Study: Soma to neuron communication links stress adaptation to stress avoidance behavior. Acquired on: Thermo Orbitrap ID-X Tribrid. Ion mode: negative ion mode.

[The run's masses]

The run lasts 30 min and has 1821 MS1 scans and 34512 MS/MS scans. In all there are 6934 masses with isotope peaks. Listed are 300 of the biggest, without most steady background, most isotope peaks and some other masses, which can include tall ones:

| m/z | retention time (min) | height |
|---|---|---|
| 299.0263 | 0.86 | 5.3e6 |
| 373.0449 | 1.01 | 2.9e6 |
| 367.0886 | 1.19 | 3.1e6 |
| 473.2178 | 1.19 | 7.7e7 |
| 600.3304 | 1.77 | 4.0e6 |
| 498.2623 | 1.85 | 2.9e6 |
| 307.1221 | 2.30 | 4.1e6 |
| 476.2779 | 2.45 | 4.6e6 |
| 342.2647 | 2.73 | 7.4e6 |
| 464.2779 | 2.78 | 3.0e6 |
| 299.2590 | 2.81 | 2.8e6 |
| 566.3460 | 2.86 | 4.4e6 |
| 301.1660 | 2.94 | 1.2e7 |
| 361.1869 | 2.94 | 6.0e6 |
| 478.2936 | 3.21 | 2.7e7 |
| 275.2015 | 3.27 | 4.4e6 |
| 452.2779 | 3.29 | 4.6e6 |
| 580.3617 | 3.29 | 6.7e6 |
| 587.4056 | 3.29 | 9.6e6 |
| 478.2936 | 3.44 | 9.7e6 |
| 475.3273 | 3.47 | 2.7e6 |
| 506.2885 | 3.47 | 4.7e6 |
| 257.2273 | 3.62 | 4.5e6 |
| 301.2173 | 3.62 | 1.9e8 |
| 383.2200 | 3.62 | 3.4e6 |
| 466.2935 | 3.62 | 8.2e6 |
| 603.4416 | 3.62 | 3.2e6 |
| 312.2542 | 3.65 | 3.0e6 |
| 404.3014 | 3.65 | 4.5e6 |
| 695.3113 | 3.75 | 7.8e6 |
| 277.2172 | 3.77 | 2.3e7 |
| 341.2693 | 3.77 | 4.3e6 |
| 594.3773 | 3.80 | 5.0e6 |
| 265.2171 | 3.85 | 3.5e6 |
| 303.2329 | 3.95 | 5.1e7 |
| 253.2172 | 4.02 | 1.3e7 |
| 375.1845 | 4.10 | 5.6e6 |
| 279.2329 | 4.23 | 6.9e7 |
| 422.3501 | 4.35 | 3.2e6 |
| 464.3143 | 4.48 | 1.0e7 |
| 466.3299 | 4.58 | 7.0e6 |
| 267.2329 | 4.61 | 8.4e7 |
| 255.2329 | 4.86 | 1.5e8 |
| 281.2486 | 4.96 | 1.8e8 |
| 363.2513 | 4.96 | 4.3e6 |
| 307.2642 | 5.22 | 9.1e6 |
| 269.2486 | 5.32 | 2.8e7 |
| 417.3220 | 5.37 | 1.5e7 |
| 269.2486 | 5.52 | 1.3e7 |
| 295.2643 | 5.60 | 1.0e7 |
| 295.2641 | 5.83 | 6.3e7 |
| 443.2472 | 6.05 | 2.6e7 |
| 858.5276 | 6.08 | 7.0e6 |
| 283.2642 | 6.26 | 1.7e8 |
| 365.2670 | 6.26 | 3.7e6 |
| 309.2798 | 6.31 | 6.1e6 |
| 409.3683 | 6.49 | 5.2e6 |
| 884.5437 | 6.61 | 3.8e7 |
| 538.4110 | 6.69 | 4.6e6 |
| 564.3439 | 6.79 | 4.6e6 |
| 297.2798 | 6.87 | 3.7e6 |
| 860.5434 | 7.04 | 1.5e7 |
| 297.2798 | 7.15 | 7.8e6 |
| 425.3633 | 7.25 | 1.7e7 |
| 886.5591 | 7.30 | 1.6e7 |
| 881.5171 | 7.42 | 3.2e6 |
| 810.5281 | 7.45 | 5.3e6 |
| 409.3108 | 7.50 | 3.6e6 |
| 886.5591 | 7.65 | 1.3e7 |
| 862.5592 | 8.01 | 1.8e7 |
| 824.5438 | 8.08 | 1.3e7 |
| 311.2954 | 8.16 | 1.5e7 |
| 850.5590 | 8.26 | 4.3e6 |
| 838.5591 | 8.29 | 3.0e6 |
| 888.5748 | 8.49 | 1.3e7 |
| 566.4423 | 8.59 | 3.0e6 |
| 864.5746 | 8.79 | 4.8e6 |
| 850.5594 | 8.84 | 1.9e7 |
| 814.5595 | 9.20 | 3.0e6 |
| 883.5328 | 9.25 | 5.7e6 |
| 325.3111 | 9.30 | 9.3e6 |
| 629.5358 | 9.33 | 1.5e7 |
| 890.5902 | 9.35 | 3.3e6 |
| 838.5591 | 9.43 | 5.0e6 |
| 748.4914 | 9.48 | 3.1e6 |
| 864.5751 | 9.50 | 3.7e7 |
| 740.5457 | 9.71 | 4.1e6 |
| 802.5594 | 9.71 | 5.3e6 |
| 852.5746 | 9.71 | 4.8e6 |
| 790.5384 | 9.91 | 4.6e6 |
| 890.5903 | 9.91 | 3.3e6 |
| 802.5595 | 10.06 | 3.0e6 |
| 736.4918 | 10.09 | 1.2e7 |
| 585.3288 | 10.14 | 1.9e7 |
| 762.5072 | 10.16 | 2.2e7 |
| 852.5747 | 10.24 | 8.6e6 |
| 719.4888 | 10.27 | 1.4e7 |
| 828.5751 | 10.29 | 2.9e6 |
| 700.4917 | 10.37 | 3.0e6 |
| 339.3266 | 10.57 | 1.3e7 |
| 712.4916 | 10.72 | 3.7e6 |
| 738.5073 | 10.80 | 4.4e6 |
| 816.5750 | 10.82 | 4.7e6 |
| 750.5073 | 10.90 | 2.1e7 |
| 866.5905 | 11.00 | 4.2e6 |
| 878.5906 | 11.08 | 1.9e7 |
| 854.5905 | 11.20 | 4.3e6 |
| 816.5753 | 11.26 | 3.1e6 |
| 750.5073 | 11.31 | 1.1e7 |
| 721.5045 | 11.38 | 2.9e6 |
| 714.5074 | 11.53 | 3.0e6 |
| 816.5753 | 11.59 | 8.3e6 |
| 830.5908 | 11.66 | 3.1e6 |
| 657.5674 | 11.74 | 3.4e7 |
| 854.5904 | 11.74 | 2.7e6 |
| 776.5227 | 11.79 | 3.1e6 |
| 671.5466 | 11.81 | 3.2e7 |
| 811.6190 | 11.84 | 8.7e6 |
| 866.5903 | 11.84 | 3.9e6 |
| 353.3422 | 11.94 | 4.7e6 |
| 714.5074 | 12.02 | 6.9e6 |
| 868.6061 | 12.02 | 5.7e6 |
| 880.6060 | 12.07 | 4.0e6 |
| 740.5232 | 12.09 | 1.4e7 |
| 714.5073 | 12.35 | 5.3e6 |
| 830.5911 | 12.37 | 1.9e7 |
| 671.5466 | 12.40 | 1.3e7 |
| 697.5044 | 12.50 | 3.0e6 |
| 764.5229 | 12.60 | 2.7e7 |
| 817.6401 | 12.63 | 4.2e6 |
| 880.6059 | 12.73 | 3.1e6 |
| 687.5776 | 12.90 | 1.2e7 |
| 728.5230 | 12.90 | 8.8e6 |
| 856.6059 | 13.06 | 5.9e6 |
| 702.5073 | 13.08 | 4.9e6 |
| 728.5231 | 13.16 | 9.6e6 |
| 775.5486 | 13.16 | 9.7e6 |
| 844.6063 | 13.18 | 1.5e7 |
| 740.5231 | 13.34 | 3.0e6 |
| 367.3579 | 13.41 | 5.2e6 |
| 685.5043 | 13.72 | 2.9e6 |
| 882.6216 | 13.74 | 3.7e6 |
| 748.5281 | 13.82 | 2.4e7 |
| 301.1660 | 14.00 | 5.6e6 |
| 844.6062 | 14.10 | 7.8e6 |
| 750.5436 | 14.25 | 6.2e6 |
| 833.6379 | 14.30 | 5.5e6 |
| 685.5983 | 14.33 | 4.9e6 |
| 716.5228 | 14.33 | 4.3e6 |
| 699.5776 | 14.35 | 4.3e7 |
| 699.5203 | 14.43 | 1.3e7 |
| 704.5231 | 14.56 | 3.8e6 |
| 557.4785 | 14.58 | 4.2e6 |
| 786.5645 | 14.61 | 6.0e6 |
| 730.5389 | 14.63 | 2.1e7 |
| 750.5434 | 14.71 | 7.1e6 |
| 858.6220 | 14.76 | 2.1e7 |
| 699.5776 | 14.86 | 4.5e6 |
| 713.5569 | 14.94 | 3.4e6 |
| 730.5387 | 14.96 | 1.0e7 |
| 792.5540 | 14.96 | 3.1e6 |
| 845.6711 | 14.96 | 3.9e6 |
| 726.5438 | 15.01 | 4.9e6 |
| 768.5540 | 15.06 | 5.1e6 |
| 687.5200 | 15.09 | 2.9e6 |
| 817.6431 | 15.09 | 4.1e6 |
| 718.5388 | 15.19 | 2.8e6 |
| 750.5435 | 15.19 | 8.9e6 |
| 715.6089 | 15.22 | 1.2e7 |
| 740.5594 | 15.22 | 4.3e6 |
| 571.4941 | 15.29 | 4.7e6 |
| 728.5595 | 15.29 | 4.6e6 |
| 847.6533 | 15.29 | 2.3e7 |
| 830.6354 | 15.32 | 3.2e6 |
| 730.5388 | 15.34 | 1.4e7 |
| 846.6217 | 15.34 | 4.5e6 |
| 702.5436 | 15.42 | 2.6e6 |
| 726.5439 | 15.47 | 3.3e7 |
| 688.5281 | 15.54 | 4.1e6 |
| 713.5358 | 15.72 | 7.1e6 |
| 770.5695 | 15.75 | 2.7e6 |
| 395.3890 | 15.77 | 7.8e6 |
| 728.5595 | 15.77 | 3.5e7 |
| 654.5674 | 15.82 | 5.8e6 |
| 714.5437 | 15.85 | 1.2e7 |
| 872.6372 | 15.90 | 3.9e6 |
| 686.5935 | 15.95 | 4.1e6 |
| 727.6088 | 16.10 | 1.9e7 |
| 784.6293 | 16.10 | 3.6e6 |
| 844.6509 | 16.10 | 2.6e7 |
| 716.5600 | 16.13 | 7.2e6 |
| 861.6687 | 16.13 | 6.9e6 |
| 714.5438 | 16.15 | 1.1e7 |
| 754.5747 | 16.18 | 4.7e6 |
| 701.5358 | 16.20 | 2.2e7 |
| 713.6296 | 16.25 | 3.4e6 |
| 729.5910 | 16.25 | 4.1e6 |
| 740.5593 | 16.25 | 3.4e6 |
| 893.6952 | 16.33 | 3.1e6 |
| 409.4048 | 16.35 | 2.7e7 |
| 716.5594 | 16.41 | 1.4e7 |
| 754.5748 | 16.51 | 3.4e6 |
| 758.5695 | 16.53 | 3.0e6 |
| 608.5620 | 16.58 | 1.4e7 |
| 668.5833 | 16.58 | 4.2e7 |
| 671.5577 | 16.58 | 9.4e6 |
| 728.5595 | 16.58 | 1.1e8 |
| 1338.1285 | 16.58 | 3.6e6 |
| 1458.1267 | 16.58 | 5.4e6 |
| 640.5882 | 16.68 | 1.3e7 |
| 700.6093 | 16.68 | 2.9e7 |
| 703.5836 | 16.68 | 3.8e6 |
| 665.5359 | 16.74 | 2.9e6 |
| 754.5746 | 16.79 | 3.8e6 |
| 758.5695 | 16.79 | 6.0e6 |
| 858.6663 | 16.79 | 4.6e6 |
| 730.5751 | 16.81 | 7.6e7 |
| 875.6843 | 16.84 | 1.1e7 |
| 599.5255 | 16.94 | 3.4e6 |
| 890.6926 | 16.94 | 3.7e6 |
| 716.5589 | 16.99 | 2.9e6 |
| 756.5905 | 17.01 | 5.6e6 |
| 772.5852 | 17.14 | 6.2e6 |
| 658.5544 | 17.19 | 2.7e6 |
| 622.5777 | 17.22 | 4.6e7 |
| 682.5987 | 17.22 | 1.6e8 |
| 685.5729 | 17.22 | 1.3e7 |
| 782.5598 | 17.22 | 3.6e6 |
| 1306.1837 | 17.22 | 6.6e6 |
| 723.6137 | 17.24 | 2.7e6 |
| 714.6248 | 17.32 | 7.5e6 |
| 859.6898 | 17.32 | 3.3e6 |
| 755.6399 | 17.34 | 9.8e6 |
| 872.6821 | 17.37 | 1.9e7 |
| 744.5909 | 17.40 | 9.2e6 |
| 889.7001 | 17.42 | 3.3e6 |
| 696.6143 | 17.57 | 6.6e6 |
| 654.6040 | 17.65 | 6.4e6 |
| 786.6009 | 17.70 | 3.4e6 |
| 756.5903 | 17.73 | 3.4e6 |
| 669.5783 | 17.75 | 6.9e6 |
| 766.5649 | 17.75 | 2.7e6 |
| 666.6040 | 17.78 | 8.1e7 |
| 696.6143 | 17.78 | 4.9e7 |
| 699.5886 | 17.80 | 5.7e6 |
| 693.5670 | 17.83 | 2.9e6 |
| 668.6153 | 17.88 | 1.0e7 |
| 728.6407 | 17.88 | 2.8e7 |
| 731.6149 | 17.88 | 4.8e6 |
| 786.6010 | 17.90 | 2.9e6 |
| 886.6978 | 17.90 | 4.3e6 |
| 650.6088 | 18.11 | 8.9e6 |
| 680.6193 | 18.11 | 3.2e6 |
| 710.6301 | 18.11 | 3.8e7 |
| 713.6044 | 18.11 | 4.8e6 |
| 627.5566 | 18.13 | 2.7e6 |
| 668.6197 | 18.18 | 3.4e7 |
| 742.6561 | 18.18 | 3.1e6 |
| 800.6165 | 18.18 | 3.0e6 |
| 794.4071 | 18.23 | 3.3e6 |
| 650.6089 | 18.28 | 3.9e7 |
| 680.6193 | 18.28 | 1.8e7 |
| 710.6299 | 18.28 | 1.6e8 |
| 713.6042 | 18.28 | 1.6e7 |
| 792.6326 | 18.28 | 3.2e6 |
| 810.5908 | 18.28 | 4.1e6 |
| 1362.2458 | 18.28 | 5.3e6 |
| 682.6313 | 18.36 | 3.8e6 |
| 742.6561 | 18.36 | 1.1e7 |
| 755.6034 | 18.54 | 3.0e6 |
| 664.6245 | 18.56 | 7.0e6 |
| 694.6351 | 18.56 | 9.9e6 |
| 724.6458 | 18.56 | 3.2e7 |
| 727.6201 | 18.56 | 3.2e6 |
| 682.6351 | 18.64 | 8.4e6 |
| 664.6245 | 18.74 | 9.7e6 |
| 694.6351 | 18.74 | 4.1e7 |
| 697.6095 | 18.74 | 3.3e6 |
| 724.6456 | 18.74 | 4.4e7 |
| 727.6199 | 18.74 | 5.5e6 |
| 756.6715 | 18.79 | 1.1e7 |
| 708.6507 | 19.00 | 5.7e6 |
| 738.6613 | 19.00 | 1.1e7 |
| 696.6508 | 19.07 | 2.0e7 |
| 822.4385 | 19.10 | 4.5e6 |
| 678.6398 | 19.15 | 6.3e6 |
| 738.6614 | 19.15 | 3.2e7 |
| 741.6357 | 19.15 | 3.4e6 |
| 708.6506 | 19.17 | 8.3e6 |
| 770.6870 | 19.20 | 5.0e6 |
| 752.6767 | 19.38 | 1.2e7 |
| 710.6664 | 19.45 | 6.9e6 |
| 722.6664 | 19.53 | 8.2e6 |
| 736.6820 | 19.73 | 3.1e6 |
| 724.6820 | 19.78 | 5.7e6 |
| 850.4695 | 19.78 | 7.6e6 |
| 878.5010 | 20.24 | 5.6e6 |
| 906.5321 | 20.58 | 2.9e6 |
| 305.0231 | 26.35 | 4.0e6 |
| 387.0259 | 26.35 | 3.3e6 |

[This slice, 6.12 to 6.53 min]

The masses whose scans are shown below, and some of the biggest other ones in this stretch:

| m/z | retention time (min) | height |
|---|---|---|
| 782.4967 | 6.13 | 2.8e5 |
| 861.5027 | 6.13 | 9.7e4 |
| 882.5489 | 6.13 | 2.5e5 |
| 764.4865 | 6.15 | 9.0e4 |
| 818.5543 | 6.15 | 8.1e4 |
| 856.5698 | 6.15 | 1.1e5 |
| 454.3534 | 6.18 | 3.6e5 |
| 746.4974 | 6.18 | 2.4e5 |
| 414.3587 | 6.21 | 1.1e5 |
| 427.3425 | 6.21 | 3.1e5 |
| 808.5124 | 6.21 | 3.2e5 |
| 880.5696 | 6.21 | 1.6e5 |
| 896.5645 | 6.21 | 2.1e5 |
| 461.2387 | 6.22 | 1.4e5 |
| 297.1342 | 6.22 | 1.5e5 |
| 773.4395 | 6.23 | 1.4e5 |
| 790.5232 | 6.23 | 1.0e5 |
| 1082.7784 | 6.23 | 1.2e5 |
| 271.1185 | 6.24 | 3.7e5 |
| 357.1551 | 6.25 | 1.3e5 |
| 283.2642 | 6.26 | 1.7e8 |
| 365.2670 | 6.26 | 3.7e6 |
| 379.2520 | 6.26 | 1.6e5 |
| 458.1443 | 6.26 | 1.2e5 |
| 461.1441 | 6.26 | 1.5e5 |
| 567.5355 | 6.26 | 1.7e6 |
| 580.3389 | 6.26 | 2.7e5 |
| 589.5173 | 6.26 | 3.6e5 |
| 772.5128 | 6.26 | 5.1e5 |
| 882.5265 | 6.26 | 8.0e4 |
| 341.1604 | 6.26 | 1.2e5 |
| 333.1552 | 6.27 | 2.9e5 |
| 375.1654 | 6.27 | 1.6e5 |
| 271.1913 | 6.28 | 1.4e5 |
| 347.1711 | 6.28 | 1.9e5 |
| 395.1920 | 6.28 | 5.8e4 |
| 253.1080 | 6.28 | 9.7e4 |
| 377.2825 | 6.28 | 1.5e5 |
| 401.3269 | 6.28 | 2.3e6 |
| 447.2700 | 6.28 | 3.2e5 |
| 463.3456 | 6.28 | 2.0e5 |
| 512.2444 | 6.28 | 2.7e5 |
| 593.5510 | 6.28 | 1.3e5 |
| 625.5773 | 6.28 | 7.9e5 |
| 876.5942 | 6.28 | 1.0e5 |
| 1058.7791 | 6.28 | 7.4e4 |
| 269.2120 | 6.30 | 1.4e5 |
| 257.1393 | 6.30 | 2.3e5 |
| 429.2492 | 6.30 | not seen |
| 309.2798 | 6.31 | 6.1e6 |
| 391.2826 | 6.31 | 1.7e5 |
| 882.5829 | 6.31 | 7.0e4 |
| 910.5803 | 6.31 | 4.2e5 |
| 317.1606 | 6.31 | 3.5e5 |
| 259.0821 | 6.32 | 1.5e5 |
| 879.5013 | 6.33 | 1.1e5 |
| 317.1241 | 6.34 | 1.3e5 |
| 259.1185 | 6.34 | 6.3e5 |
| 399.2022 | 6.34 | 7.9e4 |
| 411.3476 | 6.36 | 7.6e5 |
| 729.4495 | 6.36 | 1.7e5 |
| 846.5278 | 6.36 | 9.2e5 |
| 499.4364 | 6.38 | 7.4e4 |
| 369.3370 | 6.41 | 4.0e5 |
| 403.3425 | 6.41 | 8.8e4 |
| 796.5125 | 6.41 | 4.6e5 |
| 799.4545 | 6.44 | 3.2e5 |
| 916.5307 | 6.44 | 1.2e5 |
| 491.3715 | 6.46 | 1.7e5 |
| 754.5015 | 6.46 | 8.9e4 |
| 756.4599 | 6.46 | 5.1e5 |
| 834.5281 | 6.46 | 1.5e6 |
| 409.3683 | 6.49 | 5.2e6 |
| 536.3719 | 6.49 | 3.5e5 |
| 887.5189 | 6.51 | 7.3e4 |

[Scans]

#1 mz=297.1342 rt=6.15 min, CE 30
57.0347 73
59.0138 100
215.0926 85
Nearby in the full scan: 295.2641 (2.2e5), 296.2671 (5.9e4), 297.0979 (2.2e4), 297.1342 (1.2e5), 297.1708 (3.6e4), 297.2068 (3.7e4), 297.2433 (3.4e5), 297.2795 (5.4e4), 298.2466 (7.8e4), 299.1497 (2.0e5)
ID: Ion formula probably C15H21O6-. The spectrum may be mixed.
Fragment ions:
- m/z 215.0926 C10H15O5- loss of C5H6O
- m/z 59.0138 C2H3O2-
- m/z 57.0347 C3H5O-

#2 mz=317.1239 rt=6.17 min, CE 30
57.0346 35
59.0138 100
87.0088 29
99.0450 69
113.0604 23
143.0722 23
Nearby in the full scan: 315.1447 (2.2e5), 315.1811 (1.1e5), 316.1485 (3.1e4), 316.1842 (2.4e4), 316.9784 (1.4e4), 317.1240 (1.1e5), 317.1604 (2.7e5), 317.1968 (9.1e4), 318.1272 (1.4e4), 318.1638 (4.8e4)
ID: Ion formula probably C14H21O8-. The spectrum may be mixed.
Fragment ions:
- m/z 143.0722 C7H11O3-
- m/z 113.0604 C6H9O2-
- m/z 99.0450 C5H7O2-
- m/z 87.0088 C3H3O3-
- m/z 59.0138 C2H3O2-
- m/z 57.0346 C3H5O-

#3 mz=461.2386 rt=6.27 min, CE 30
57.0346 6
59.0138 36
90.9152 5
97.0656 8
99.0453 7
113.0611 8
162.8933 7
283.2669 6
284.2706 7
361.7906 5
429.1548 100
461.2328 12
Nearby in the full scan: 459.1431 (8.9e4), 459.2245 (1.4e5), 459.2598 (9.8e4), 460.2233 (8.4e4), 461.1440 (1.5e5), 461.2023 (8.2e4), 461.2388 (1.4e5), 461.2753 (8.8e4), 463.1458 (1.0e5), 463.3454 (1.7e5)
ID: Ion formula probably C22H37O10-. A better scan would help confirm this. Some main peaks are unassigned, so the spectrum may be mixed. The spectrum may be mixed.

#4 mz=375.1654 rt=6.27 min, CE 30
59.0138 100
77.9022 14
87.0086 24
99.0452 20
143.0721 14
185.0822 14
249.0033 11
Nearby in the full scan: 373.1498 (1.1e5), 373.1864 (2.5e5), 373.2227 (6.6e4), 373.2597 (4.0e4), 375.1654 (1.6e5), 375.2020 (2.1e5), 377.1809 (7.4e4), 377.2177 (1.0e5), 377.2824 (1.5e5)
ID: Ion formula probably C17H27O9-. The spectrum may be mixed.
Fragment ions:
- m/z 185.0822 C9H13O4-
- m/z 143.0721 C7H11O3-
- m/z 99.0452 C5H7O2-
- m/z 87.0086 C3H3O3-
- m/z 59.0138 C2H3O2-

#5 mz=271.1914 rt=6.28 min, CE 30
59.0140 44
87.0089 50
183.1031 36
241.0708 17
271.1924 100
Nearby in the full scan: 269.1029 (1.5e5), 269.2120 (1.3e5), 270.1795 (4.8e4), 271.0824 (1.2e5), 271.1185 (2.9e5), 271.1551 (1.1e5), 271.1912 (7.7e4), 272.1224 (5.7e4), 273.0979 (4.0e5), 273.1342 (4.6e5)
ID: The ion is C15H27O4-.
Fragment ions:
- m/z 271.1924 C15H27O4- precursor
- m/z 183.1031 C10H15O3- loss of C5H12O
- m/z 87.0089 C3H3O3-
- m/z 59.0140 C2H3O2-

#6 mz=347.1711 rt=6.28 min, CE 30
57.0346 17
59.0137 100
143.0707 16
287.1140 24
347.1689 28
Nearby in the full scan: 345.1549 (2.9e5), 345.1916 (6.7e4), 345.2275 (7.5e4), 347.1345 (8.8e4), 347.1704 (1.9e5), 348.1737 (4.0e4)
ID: The ion is C16H27O8-.
Fragment ions:
- m/z 347.1689 C16H27O8- precursor
- m/z 287.1140 C13H19O7- loss of C3H8O
- m/z 143.0707 C7H11O3-
- m/z 59.0137 C2H3O2-
- m/z 57.0346 C3H5O-

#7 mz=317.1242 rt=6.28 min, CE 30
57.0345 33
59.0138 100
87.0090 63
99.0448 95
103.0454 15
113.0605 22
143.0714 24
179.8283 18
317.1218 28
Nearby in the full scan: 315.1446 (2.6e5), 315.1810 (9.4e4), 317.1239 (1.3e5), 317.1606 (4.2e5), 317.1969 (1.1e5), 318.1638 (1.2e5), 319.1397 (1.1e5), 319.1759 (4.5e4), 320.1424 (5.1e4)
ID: Ion formula probably C14H21O8-. The spectrum may be mixed.
Fragment ions:
- m/z 317.1218 C14H21O8- precursor
- m/z 143.0714 C7H11O3-
- m/z 113.0605 C6H9O2-
- m/z 99.0448 C5H7O2-
- m/z 87.0090 C3H3O3-
- m/z 59.0138 C2H3O2-
- m/z 57.0345 C3H5O-

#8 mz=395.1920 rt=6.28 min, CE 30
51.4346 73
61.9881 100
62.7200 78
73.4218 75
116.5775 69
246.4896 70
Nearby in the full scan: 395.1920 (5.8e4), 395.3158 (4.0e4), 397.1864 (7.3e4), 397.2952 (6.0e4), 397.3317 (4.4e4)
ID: Ion formula probably C17H31O10-. Another ion of the same compound would help confirm this. Some main peaks are unassigned, so the spectrum may be mixed.

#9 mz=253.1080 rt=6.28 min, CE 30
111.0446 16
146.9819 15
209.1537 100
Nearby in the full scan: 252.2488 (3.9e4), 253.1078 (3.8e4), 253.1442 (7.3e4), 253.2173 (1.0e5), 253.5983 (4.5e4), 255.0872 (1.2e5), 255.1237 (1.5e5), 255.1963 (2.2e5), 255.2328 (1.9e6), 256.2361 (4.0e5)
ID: Ion formula probably C13H17O5-. Another ion of the same compound would help confirm this. The spectrum may be mixed.

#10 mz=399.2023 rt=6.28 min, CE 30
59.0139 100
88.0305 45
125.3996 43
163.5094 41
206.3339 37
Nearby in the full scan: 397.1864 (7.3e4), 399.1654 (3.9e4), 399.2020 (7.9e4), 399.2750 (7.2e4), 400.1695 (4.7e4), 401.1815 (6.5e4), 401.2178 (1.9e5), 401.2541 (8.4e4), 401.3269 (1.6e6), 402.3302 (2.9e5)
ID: Ion formula probably C20H31O8-. A better scan would help confirm this. The spectrum may be mixed.

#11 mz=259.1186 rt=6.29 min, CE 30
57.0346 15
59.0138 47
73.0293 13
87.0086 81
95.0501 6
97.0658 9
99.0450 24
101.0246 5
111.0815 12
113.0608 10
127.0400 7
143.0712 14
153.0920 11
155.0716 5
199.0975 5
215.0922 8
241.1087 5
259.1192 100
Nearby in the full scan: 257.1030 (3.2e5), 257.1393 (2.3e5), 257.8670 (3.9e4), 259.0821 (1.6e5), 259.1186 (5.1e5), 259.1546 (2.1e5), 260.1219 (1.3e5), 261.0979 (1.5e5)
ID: The ion is C12H19O6-.
Fragment ions:
- m/z 259.1192 C12H19O6- precursor
- m/z 241.1087 C12H17O5- loss of H2O
- m/z 215.0922 C10H15O5- loss of C2H4O
- m/z 199.0975 C10H15O4- loss of C2H4O2
- m/z 155.0716 C8H11O3-
- m/z 153.0920 C9H13O2-
- m/z 143.0712 C7H11O3-
- m/z 127.0400 C6H7O3-
- m/z 113.0608 C6H9O2-
- m/z 111.0815 C7H11O-
- m/z 101.0246 C4H5O3-
- m/z 99.0450 C5H7O2-
- m/z 97.0658 C6H9O-
- m/z 95.0501 C6H7O-
- m/z 87.0086 C3H3O3-
- m/z 73.0293 C3H5O2-
- m/z 59.0138 C2H3O2-
- m/z 57.0346 C3H5O-

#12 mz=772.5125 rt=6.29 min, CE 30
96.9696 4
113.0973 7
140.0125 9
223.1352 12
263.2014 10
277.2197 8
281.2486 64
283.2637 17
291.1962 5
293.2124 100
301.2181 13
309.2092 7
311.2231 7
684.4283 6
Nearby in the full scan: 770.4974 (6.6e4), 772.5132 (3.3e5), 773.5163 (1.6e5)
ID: Level 3: C41H76NO10P | [M-H]- | PE 36:3;O2 or isomer. Compound class: phosphatidylethanolamine.
Fragment ions:
- m/z 311.2231 C18H31O4-
- m/z 293.2124 C18H29O3-
- m/z 291.1962 C18H27O3-
- m/z 283.2637 C18H35O2-
- m/z 281.2486 C18H33O2-
- m/z 263.2014 C17H27O2-
- m/z 140.0125 C2H7NO4P-
- m/z 113.0973 C7H13O-

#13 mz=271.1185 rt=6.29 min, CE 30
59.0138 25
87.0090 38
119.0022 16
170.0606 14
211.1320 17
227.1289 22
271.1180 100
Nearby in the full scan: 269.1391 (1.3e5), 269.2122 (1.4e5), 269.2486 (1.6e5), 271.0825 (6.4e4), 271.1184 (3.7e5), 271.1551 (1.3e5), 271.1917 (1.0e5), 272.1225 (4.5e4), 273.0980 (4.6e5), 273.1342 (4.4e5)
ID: The ion is C13H19O6-.
Fragment ions:
- m/z 271.1180 C13H19O6- precursor
- m/z 227.1289 C12H19O4- loss of CO2
- m/z 87.0090 C3H3O3-
- m/z 59.0138 C2H3O2-

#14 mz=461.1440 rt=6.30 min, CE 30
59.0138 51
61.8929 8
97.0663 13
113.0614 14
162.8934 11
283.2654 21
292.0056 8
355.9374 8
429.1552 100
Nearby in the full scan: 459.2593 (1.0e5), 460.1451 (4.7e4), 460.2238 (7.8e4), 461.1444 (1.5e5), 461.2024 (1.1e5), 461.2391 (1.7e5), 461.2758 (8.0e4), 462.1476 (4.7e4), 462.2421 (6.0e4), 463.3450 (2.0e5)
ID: Candidate ion formulas, none certain: C23H25O10-, score 0.27. The spectrum may be mixed.

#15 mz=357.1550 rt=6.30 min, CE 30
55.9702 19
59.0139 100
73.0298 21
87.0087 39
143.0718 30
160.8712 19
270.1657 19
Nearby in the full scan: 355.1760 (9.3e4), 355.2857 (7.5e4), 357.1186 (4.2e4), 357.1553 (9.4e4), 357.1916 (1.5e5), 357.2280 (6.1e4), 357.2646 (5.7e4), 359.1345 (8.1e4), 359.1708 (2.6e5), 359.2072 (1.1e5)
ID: The ion is C17H25O8-.
Fragment ions:
- m/z 143.0718 C7H11O3-
- m/z 87.0087 C3H3O3-
- m/z 73.0298 C3H5O2-
- m/z 59.0139 C2H3O2-

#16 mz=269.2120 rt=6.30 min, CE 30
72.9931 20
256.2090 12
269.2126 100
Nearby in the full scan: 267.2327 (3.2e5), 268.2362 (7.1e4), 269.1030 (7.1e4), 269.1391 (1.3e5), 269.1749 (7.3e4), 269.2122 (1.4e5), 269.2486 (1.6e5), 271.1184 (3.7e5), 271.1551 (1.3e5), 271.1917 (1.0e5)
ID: The ion is C16H29O3-. A better scan would help confirm this. The spectrum may be mixed.
Fragment ions:
- m/z 269.2126 C16H29O3- precursor
- m/z 72.9931 C2HO3-

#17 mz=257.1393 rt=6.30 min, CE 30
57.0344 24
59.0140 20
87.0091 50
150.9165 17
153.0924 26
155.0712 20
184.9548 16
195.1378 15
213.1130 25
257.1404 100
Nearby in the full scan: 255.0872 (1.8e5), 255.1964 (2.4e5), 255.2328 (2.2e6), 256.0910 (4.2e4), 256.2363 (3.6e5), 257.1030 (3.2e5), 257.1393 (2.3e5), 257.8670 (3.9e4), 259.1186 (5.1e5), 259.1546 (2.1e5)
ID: The ion is C13H21O5-.
Fragment ions:
- m/z 257.1404 C13H21O5- precursor
- m/z 213.1130 C11H17O4- loss of C2H4O
- m/z 155.0712 C8H11O3-
- m/z 153.0924 C9H13O2-
- m/z 87.0091 C3H3O3-
- m/z 59.0140 C2H3O2-
- m/z 57.0344 C3H5O-

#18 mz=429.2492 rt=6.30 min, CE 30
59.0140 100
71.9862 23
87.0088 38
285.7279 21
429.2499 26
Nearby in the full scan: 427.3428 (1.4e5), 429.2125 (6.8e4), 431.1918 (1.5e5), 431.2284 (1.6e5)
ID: Ion formula probably C22H37O8-.
Fragment ions:
- m/z 429.2499 C22H37O8- precursor
- m/z 87.0088 C3H3O3-
- m/z 59.0140 C2H3O2-

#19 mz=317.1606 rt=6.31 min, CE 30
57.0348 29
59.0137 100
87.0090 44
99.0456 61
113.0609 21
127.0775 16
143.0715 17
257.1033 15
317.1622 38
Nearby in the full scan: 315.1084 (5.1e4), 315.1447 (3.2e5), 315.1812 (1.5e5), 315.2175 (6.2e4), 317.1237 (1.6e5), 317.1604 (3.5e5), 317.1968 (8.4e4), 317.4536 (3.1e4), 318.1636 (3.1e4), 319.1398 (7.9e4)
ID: The ion is C15H25O7-.
Fragment ions:
- m/z 317.1622 C15H25O7- precursor
- m/z 257.1033 C12H17O6- loss of C3H8O
- m/z 143.0715 C7H11O3-
- m/z 113.0609 C6H9O2-
- m/z 99.0456 C5H7O2-
- m/z 87.0090 C3H3O3-
- m/z 59.0137 C2H3O2-
- m/z 57.0348 C3H5O-

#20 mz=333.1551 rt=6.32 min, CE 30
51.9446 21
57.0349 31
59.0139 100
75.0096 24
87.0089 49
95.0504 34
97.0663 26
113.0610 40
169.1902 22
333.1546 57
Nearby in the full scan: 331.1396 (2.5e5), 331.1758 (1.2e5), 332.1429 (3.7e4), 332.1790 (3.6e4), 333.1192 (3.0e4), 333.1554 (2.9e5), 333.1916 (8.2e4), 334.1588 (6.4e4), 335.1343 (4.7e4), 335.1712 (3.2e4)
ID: The ion is C15H25O8-.
Fragment ions:
- m/z 333.1546 C15H25O8- precursor
- m/z 113.0610 C6H9O2-
- m/z 97.0663 C6H9O-
- m/z 95.0504 C6H7O-
- m/z 87.0089 C3H3O3-
- m/z 75.0096 C2H3O3-
- m/z 59.0139 C2H3O2-
- m/z 57.0349 C3H5O-

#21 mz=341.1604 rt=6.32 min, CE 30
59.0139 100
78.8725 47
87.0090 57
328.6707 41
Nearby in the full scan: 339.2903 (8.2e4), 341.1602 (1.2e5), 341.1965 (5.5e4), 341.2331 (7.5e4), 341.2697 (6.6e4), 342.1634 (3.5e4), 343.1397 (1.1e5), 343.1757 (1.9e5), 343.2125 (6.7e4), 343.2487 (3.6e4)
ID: The ion is C17H25O7-.
Fragment ions:
- m/z 87.0090 C3H3O3-
- m/z 59.0139 C2H3O2-

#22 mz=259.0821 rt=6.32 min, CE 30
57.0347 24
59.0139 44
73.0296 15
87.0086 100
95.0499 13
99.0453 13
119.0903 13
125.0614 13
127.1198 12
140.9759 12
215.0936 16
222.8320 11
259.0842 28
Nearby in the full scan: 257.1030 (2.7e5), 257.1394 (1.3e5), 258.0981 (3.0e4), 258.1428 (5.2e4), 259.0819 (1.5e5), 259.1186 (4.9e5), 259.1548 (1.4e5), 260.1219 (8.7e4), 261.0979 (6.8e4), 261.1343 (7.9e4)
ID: The ion is C11H15O7-.
Fragment ions:
- m/z 259.0842 C11H15O7- precursor
- m/z 125.0614 C7H9O2-
- m/z 99.0453 C5H7O2-
- m/z 95.0499 C6H7O-
- m/z 87.0086 C3H3O3-
- m/z 73.0296 C3H5O2-
- m/z 59.0139 C2H3O2-
- m/z 57.0347 C3H5O-

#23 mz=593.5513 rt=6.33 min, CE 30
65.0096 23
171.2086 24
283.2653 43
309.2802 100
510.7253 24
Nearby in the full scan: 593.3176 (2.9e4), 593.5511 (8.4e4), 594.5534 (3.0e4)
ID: The ion is C38H73O4-.

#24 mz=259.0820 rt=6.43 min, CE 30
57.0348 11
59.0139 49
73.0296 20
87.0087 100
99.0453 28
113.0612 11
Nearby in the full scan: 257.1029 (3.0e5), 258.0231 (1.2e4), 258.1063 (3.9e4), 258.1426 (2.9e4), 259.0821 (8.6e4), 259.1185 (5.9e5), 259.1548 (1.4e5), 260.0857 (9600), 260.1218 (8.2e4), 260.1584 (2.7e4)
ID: The ion is C11H15O7-.
Fragment ions:
- m/z 113.0612 C6H9O2-
- m/z 99.0453 C5H7O2-
- m/z 87.0087 C3H3O3-
- m/z 73.0296 C3H5O2-
- m/z 59.0139 C2H3O2-
- m/z 57.0348 C3H5O-

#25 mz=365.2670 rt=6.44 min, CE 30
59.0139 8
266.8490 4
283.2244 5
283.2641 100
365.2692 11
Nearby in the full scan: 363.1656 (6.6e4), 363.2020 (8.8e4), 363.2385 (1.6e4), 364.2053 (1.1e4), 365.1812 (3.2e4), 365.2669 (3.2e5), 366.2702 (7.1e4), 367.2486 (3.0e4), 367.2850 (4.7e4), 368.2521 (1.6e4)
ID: The ion is C20H38NaO4-. Another ion of the same compound would help confirm this.
Fragment ions:
- m/z 365.2692 C20H38NaO4- precursor
- m/z 283.2641 C18H35O2- loss of C2H3NaO2
- m/z 59.0139 C2H3O2-

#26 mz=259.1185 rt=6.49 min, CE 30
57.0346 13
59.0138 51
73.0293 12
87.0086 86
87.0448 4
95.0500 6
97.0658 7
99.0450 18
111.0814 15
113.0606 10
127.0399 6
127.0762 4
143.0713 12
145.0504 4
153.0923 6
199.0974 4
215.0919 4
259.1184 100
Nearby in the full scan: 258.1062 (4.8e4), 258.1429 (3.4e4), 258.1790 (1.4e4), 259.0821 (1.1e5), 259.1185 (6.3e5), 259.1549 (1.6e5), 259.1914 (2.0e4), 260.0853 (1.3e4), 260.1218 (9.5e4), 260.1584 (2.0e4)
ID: The ion is C12H19O6-.
Fragment ions:
- m/z 259.1184 C12H19O6- precursor
- m/z 215.0919 C10H15O5- loss of C2H4O
- m/z 199.0974 C10H15O4- loss of C2H4O2
- m/z 153.0923 C9H13O2-
- m/z 145.0504 C6H9O4-
- m/z 143.0713 C7H11O3-
- m/z 127.0762 C7H11O2-
- m/z 127.0399 C6H7O3-
- m/z 113.0606 C6H9O2-
- m/z 111.0814 C7H11O-
- m/z 99.0450 C5H7O2-
- m/z 97.0658 C6H9O-
- m/z 95.0500 C6H7O-
- m/z 87.0448 C4H7O2-
- m/z 87.0086 C3H3O3-
- m/z 73.0293 C3H5O2-
- m/z 59.0138 C2H3O2-
- m/z 57.0346 C3H5O-

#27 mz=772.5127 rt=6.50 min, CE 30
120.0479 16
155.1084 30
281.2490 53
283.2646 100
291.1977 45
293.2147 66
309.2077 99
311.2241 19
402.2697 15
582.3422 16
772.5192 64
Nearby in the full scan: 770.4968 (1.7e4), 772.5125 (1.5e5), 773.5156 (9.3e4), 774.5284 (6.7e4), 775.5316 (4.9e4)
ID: C41H76NO10P, [M-H]-: PE 36:3;O2 or an isomer (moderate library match). Only the total of carbons and double bonds is known. Compound class: phosphatidylethanolamine.
Fragment ions:
- m/z 772.5192 C41H75NO10P- precursor
- m/z 309.2077 C18H29O4-
- m/z 293.2147 C21H27N-•
- m/z 283.2646 C18H35O2-
- m/z 281.2490 C18H33O2-
- m/z 155.1084 C9H15O2-

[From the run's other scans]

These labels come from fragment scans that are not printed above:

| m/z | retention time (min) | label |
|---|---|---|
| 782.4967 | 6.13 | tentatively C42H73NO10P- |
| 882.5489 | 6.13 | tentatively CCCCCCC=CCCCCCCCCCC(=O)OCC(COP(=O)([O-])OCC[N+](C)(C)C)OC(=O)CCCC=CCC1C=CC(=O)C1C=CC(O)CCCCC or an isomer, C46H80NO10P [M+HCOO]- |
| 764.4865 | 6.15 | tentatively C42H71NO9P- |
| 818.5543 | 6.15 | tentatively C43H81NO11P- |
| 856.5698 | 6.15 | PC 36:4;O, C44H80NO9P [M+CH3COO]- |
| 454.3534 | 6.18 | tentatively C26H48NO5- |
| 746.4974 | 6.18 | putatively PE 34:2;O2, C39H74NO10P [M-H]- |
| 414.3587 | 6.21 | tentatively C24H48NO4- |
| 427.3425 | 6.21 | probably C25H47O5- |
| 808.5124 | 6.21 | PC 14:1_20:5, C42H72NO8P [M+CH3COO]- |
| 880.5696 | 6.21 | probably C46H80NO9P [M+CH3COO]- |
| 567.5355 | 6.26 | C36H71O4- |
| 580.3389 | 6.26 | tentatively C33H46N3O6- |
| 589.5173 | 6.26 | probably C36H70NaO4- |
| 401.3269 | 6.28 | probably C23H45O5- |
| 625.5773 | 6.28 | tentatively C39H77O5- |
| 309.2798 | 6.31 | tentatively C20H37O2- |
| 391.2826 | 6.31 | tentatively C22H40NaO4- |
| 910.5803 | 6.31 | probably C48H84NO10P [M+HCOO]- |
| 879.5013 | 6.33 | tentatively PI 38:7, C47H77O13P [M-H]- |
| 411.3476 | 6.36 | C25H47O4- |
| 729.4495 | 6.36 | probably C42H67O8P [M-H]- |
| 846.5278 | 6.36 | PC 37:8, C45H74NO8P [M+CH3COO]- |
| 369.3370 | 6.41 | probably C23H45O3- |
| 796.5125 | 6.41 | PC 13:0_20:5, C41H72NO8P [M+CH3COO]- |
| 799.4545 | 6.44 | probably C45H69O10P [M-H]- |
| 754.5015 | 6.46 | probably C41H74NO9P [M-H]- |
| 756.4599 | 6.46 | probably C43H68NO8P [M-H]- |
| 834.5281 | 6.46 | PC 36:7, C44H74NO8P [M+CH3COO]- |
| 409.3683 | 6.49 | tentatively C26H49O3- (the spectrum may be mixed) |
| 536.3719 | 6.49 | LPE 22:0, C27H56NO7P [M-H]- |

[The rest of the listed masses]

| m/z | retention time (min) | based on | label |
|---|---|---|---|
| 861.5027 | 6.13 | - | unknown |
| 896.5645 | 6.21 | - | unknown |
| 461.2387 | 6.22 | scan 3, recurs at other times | tentatively C22H37O10- (the spectrum may be mixed) (perhaps background, or a peak's tail) |
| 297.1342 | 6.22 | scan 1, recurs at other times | tentatively C15H21O6- (the spectrum may be mixed) (perhaps background, or a peak's tail) |
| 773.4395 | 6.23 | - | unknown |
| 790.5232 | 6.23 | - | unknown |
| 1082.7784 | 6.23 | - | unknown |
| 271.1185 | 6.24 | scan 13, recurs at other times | C13H19O6- (perhaps background, or a peak's tail) |
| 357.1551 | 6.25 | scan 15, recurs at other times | C17H25O8- (perhaps background, or a peak's tail) |
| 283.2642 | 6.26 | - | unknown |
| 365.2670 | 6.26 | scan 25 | probably C20H38NaO4- |
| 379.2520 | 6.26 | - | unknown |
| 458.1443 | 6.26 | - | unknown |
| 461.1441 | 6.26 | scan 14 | unknown |
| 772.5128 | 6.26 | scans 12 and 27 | tentatively PE 36:3;O2 or an isomer, C41H76NO10P [M-H]- |
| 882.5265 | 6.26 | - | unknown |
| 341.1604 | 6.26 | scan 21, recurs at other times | C17H25O7- (perhaps background, or a peak's tail) |
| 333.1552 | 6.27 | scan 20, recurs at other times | C15H25O8- (perhaps background, or a peak's tail) |
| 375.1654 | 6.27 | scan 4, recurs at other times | tentatively C17H27O9- (the spectrum may be mixed) (perhaps background, or a peak's tail) |
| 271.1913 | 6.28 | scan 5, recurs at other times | C15H27O4- (perhaps background, or a peak's tail) |
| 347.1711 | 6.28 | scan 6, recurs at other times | C16H27O8- (perhaps background, or a peak's tail) |
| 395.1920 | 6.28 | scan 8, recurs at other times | tentatively C17H31O10- (the spectrum may be mixed) (perhaps background, or a peak's tail) |
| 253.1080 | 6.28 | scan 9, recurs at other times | tentatively C13H17O5- (the spectrum may be mixed) (perhaps background, or a peak's tail) |
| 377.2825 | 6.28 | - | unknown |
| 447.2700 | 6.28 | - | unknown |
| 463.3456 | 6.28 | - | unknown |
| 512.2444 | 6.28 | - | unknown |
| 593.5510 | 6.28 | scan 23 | probably C38H73O4- |
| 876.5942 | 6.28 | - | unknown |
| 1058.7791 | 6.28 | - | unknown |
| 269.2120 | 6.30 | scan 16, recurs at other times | probably C16H29O3- (the spectrum may be mixed) (perhaps background, or a peak's tail) |
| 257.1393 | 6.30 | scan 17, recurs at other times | C13H21O5- (perhaps background, or a peak's tail) |
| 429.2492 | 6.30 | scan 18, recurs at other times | tentatively C22H37O8- (not in the survey scan, so doubtful) (perhaps background, or a peak's tail) |
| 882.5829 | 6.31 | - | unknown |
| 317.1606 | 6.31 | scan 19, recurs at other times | C15H25O7- (perhaps background, or a peak's tail) |
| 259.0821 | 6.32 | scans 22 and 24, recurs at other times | C11H15O7- (perhaps background, or a peak's tail) |
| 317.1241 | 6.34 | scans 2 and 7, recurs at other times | tentatively C14H21O8- (the spectrum may be mixed) (perhaps background, or a peak's tail) |
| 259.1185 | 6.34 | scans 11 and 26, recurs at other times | C12H19O6- (perhaps background, or a peak's tail) |
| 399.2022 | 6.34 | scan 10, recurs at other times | tentatively C20H31O8- (the spectrum may be mixed) (perhaps background, or a peak's tail) |
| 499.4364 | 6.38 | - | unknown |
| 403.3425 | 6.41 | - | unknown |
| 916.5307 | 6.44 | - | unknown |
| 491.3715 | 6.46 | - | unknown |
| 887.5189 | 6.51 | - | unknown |